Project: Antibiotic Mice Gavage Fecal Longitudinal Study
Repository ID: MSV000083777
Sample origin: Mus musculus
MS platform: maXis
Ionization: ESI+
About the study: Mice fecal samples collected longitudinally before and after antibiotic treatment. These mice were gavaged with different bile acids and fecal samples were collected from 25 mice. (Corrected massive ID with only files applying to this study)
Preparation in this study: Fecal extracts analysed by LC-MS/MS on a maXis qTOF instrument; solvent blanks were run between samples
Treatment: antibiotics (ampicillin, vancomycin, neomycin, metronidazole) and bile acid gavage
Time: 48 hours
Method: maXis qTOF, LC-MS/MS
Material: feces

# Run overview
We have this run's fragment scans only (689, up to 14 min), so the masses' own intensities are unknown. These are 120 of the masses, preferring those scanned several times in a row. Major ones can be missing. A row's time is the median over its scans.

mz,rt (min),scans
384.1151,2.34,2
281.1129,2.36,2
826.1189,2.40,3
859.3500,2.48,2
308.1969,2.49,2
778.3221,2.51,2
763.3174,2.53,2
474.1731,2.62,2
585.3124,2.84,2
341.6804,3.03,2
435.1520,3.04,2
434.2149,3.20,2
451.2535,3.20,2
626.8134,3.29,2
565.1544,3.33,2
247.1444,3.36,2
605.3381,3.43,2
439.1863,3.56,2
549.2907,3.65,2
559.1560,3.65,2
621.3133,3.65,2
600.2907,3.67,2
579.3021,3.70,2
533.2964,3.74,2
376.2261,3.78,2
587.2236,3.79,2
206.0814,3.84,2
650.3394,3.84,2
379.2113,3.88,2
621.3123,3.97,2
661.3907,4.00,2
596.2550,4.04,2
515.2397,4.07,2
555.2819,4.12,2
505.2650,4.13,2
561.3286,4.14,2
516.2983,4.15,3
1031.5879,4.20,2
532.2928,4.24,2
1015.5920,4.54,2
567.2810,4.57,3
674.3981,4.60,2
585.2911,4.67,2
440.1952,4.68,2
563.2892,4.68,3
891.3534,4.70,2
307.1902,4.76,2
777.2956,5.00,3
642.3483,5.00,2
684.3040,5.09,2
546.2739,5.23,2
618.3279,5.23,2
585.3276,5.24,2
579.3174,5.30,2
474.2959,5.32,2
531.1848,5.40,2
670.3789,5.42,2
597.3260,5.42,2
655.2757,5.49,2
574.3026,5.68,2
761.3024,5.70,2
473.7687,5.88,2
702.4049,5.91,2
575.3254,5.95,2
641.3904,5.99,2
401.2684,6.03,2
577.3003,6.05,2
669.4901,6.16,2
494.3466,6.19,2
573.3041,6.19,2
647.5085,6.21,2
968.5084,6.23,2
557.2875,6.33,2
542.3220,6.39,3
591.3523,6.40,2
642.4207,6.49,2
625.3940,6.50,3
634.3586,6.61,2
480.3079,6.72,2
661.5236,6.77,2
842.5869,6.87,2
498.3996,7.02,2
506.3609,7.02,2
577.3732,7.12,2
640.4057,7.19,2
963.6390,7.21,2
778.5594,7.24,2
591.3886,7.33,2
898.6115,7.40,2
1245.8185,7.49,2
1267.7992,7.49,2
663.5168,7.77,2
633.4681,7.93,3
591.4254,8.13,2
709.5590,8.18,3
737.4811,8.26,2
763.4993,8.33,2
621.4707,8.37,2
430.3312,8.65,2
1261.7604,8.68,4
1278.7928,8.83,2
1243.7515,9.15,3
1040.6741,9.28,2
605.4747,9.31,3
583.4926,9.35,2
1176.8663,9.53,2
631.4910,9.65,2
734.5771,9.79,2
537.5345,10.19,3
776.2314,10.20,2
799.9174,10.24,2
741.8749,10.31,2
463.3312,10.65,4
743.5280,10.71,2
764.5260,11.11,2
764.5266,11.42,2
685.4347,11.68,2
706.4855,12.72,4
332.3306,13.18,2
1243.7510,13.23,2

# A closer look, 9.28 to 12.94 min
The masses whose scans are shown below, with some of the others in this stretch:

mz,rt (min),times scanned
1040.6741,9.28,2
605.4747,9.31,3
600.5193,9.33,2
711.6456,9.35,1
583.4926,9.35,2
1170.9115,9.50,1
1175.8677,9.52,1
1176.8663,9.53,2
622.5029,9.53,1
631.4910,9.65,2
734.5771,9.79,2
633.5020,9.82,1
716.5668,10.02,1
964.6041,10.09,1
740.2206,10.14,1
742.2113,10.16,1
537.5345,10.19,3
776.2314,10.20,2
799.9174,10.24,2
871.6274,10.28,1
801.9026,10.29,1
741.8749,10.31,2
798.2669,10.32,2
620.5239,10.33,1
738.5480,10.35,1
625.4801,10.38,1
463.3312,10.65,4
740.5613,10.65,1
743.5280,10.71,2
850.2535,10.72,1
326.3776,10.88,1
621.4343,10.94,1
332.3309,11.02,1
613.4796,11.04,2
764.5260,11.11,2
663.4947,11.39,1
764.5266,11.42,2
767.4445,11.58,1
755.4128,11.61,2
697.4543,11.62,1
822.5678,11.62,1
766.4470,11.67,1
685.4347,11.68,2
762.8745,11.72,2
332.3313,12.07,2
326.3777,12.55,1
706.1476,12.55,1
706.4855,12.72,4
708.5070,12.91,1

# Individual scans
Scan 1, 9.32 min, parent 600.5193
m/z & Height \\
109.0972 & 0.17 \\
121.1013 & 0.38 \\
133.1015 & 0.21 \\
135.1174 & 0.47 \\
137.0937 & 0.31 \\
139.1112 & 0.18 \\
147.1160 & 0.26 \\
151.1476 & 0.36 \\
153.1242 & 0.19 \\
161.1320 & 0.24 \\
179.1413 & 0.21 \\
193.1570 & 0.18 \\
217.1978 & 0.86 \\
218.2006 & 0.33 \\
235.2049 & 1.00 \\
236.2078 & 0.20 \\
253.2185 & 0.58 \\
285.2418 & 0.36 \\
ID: Composition C35H70NO6+; not identified further. This scan alone may not settle the call.

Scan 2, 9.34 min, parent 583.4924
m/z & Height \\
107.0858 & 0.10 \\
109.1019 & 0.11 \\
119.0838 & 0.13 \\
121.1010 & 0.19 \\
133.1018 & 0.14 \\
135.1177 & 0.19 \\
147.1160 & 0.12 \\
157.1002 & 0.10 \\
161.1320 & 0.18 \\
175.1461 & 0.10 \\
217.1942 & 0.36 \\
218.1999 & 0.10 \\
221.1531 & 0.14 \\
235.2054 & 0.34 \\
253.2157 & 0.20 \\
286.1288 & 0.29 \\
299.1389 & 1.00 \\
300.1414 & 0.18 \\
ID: Composition C35H67O6+; not identified further. Another ion of the same compound would help confirm this.
Peak assignments:
m/z 107.0858 C8H11+
m/z 109.1019 C8H13+
m/z 121.1010 C9H13+
m/z 133.1018 C10H13+
m/z 135.1177 C10H15+
m/z 147.1160 C11H15+
m/z 157.1002 C12H13+
m/z 161.1320 C12H17+
m/z 217.1942 C16H25+
m/z 221.1531 C14H21O2+
m/z 235.2054 C16H27O+
m/z 253.2157 C16H29O2+

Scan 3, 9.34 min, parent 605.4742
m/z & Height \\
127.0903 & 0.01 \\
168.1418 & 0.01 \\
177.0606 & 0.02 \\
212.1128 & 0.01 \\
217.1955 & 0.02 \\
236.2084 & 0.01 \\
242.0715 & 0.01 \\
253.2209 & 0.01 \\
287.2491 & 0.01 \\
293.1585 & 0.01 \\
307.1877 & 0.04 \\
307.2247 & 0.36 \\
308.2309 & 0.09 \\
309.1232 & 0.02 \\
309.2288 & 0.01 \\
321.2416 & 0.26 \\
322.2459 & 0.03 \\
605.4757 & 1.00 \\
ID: Best ion formula, uncertain: C35H66NaO6+. This scan alone may not settle the call.
Peak assignments:
m/z 217.1955 C16H25+
m/z 307.1877 C16H28NaO4+
m/z 307.2247 C17H32NaO3+
m/z 321.2416 C20H33O3+
m/z 605.4757 precursor

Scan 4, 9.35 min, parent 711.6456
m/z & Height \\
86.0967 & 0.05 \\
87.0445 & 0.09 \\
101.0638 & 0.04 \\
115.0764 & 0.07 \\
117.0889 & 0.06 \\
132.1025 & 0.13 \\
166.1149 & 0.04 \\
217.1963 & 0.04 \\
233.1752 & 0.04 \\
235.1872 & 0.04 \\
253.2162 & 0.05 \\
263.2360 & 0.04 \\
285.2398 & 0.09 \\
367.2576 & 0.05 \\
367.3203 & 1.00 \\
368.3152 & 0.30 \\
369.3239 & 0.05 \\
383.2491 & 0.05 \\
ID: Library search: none. No confident formula. Fragments with one fitting formula: 132.1025 C6H14NO2+, 87.0445 C4H7O2+.

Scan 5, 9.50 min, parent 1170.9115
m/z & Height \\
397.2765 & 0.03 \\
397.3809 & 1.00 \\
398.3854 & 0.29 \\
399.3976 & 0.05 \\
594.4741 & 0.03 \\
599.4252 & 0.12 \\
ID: Best ion formula, uncertain: C70H124NO12+. Another ion of the same compound would help confirm this.
Peak assignments:
m/z 397.3809 C29H49+
m/z 399.3976 C29H51+

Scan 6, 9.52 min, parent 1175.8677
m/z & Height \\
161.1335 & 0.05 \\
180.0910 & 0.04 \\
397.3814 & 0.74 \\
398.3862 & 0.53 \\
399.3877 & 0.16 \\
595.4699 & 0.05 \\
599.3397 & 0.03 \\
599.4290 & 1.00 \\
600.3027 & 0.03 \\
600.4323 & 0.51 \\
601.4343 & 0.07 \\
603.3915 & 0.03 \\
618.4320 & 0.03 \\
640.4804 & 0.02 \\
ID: Best ion formula, uncertain: C70H120NaO12+. Some main peaks are unassigned, so the spectrum may be mixed.

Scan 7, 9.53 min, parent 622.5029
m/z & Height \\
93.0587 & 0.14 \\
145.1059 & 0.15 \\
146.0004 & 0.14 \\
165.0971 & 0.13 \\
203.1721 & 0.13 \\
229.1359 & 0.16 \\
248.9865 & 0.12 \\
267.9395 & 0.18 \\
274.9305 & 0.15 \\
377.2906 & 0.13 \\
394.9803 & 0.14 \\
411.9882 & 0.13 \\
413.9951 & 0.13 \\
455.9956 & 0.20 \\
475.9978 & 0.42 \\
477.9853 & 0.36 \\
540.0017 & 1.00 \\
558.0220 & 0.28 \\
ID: Best ion formula, uncertain: C37H68NO6+.

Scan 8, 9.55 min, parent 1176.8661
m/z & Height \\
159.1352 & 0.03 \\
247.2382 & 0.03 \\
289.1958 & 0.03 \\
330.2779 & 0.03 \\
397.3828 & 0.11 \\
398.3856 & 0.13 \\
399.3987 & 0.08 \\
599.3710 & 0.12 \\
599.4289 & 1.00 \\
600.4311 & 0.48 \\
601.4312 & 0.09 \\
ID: Best ion formula, uncertain: C70H120NaO12+. What was isolated is the M+1 isotope of that ion.

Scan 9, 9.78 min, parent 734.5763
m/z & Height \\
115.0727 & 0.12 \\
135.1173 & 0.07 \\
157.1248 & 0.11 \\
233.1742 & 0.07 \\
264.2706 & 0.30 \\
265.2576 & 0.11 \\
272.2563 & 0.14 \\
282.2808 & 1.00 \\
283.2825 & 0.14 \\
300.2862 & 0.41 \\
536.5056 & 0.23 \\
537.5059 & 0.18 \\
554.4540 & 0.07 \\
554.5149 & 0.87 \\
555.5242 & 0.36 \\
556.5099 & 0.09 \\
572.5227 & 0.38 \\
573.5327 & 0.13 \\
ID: Composition C40H80NO10+; not identified further.

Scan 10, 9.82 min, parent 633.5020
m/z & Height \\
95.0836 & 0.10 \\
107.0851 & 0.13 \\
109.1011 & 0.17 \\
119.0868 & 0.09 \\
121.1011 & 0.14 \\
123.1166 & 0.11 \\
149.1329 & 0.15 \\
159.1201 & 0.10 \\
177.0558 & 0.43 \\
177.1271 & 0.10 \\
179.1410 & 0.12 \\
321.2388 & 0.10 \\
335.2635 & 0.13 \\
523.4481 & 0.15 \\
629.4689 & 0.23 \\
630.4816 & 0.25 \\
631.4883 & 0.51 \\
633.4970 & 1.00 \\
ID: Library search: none. No confident formula. Fragments with one fitting formula: 149.1329 C11H17+, 123.1166 C9H15+, 121.1011 C9H13+, 109.1011 C8H13+, 107.0851 C8H11+.

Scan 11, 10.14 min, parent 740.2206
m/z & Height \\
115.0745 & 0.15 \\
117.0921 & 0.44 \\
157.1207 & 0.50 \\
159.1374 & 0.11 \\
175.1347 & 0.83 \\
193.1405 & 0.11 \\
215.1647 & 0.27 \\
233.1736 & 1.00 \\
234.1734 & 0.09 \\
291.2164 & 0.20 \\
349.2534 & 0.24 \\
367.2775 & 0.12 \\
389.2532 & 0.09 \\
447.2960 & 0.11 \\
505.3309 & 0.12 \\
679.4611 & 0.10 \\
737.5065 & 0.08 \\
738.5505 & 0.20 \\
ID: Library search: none. No confident formula.

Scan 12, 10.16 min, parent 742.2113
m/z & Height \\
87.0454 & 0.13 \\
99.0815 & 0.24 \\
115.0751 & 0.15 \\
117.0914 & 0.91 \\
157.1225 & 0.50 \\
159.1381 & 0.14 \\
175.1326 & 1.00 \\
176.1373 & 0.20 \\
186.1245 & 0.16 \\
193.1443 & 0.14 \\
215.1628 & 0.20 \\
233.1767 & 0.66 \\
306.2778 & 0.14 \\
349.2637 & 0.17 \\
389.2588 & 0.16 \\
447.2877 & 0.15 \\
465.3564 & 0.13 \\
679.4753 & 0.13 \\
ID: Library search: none. No confident formula. Fragments with one fitting formula: 159.1381 C9H19O2+, 157.1225 C9H17O2+, 117.0914 C6H13O2+, 115.0751 C6H11O2+.

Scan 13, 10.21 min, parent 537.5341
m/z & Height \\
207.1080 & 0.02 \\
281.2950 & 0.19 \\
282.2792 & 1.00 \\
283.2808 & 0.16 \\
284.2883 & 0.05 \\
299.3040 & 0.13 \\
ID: C34H69N2O2+; most likely C34H68N2O2 as [M+H]+. No structure assigned. This scan alone may not settle the call.
Chance of each structure for C34H68N2O2 [M+H]+:
N-[2-(hexadecanoylamino)ethyl]hexadecanamide, CCCCCCCCCCCCCCCC(=O)NCCNC(=O)CCCCCCCCCCCCCCC (0.45)
other (0.55)
Peak assignments:
m/z 281.2950 C18H37N2+
m/z 282.2792 C18H36NO+

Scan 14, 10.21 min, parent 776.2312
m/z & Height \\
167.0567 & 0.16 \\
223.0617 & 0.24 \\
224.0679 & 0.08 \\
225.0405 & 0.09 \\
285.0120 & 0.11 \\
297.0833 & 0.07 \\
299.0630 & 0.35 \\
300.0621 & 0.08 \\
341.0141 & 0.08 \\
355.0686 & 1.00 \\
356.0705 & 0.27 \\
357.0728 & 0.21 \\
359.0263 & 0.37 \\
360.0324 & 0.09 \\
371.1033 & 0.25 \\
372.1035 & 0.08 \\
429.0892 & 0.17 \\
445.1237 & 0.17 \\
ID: Likely siloxane background ion.

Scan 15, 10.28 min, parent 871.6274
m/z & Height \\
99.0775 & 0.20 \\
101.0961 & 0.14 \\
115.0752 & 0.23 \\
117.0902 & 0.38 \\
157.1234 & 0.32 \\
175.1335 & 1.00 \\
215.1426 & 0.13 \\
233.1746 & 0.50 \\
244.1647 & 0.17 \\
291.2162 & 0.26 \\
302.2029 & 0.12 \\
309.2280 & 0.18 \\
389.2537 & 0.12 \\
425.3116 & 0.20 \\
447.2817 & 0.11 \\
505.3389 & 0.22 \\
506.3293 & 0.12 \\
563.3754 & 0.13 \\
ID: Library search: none. No confident formula. Fragments with one fitting formula: 115.0752 C6H11O2+, 101.0961 C6H13O+.

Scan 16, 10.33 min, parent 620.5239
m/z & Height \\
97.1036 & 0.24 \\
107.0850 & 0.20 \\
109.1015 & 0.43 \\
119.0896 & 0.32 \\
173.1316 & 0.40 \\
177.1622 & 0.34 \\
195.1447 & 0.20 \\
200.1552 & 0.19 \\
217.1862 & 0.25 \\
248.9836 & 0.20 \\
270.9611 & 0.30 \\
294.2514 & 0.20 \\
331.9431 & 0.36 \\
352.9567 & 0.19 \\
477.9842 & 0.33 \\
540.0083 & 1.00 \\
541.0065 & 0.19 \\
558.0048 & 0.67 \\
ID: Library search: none. No confident formula. Fragments with one fitting formula: 109.1015 C8H13+, 107.0850 C8H11+.

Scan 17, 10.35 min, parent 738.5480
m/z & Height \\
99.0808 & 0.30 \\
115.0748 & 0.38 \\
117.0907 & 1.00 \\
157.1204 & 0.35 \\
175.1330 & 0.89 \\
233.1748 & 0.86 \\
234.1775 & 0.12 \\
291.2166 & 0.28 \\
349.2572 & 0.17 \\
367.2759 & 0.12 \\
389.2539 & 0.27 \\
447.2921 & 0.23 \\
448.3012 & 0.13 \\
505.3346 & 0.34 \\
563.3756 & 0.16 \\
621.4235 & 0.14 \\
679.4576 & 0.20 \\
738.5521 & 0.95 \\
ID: Probably HexCer 34:1;O3, C40H77NO9, as [M+Na]+. Another ion of the same compound would help confirm this.
Peak assignments:
m/z 99.0808 C6H11O+
m/z 115.0748 C6H11O2+
m/z 117.0907 C6H13O2+
m/z 175.1330 C9H19O3+
m/z 233.1748 C12H25O4+
m/z 291.2166 C15H31O5+
m/z 349.2572 C18H37O6+
m/z 389.2539 C20H37O7+
m/z 447.2921 C21H44NaO8+
m/z 448.3012 C24H43NNaO5+
m/z 738.5521 precursor

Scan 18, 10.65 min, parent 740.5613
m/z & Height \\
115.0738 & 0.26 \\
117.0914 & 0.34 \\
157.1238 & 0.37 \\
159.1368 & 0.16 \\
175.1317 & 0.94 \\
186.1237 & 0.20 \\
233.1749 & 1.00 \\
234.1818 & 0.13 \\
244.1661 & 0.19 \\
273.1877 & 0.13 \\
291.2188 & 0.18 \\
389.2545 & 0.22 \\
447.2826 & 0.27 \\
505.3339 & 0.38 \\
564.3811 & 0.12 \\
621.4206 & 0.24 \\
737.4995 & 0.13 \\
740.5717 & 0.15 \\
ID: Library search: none. No confident formula. Fragments with one fitting formula: 117.0914 C6H13O2+.

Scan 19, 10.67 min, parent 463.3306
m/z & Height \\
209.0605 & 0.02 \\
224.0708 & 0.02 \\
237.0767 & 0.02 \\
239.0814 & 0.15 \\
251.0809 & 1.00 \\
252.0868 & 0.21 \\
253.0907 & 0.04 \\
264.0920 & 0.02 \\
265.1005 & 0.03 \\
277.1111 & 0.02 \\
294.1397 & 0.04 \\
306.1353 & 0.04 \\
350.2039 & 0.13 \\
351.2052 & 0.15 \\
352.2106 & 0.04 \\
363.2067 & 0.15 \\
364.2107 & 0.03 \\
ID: [M+H]+ of C30H42N2O2; a weak lead is 1,4-bis(octylamino)anthracene-9,10-dione, CCCCCCCCNc1ccc(NCCCCCCCC)c2c1C(=O)c1ccccc1C2=O or something close to it.
Chance of each structure for C30H42N2O2 [M+H]+:
1,4-bis(octylamino)anthracene-9,10-dione, CCCCCCCCNc1ccc(NCCCCCCCC)c2c1C(=O)c1ccccc1C2=O (0.26)
1,4-bis(2-ethylhexylamino)anthracene-9,10-dione, CCCCC(CC)CNc1ccc(NCC(CC)CCCC)c2c1C(=O)c1ccccc1C2=O (0.26)
other (0.48)
Peak assignments:
m/z 239.0814 C14H11N2O2+
m/z 251.0809 C15H11N2O2+
m/z 351.2052 C22H27N2O2+
m/z 363.2067 C23H27N2O2+

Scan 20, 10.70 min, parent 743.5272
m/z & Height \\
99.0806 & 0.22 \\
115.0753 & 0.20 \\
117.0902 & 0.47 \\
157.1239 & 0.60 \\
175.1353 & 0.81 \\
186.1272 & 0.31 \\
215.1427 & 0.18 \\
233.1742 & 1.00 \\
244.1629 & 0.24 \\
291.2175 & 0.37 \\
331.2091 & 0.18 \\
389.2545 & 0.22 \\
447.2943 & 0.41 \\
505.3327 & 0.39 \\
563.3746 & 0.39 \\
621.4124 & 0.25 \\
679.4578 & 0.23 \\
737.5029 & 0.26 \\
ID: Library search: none. No confident formula. Fragments with one fitting formula: 115.0753 C6H11O2+, 99.0806 C6H11O+.

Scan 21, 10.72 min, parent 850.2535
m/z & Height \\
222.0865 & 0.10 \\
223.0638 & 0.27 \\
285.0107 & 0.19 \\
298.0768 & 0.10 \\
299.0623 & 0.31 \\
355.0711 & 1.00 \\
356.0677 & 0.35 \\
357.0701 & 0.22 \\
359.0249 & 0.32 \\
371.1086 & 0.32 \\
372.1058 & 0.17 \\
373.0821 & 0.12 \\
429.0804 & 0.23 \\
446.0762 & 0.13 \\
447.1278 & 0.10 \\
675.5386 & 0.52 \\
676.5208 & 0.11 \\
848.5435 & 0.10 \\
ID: Likely siloxane background ion. This scan alone may not settle the call.

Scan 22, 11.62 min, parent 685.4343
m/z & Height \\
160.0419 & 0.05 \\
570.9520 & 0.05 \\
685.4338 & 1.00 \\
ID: C42H63NaO4P+; most likely C42H63O4P as [M+Na]+. No structure assigned. Another ion of the same compound would help confirm this.

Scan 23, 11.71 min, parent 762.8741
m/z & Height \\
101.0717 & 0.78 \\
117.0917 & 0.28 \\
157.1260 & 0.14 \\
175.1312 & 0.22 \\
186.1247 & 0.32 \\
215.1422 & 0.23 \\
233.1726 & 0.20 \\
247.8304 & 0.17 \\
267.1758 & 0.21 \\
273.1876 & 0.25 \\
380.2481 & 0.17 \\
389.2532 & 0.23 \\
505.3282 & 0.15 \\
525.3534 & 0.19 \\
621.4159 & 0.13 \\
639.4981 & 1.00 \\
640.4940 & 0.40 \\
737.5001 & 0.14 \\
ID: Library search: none. No confident formula.

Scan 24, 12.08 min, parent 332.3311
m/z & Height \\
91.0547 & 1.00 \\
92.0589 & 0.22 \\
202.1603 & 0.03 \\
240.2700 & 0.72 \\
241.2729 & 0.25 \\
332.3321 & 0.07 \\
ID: Composition C23H42N+; not identified further. This scan alone may not settle the call.

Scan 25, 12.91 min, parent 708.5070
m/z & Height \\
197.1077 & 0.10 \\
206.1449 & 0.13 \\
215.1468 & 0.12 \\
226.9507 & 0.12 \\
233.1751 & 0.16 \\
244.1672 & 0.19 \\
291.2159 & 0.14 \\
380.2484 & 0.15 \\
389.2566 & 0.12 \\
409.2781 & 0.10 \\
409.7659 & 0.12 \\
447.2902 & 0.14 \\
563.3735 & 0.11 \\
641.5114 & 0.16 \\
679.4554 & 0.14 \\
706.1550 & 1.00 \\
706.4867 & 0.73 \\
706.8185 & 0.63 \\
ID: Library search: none. No confident formula.

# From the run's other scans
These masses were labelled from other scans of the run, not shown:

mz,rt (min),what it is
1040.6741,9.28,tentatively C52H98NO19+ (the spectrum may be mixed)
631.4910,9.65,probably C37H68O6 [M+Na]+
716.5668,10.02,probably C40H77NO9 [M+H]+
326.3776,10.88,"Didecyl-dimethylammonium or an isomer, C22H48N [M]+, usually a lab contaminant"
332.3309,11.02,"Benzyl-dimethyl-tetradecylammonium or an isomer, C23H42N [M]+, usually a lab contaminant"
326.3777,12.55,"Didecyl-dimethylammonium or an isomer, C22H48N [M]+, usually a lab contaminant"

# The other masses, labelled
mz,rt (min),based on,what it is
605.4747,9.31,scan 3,tentatively C35H66NaO6+
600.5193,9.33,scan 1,probably C35H70NO6+
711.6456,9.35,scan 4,unlabelled
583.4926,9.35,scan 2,probably C35H67O6+
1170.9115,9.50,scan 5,tentatively C70H124NO12+
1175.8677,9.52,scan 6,tentatively C70H120NaO12+ (the spectrum may be mixed)
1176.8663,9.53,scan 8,perhaps an isotope peak of C70H120NaO12+
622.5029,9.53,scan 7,tentatively C37H68NO6+
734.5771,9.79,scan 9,probably C40H80NO10+
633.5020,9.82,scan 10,unlabelled
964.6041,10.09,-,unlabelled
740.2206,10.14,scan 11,unlabelled
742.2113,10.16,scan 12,unlabelled
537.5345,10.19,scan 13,probably C34H68N2O2 [M+H]+
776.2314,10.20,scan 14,probably a siloxane background ion
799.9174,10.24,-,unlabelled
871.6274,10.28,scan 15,unlabelled
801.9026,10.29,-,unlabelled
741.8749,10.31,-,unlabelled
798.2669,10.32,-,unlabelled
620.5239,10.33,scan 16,unlabelled
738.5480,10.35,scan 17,"likely HexCer 34:1;O3, C40H77NO9 [M+Na]+"
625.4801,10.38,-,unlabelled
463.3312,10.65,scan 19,"tentatively 1,4-bis(octylamino)anthracene-9,10-dione or an isomer, C30H42N2O2 [M+H]+, usually a lab contaminant"
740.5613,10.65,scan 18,unlabelled
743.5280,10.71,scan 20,unlabelled
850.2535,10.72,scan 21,probably a siloxane background ion
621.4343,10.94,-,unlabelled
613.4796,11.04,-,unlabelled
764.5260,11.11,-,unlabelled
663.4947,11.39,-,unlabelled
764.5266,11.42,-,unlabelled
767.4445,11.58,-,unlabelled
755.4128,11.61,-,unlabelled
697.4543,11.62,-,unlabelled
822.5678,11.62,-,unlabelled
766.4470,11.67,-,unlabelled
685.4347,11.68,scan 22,probably C42H63O4P [M+Na]+
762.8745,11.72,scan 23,unlabelled
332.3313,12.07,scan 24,probably C23H42N+
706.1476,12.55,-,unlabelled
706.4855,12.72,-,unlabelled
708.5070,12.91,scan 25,unlabelled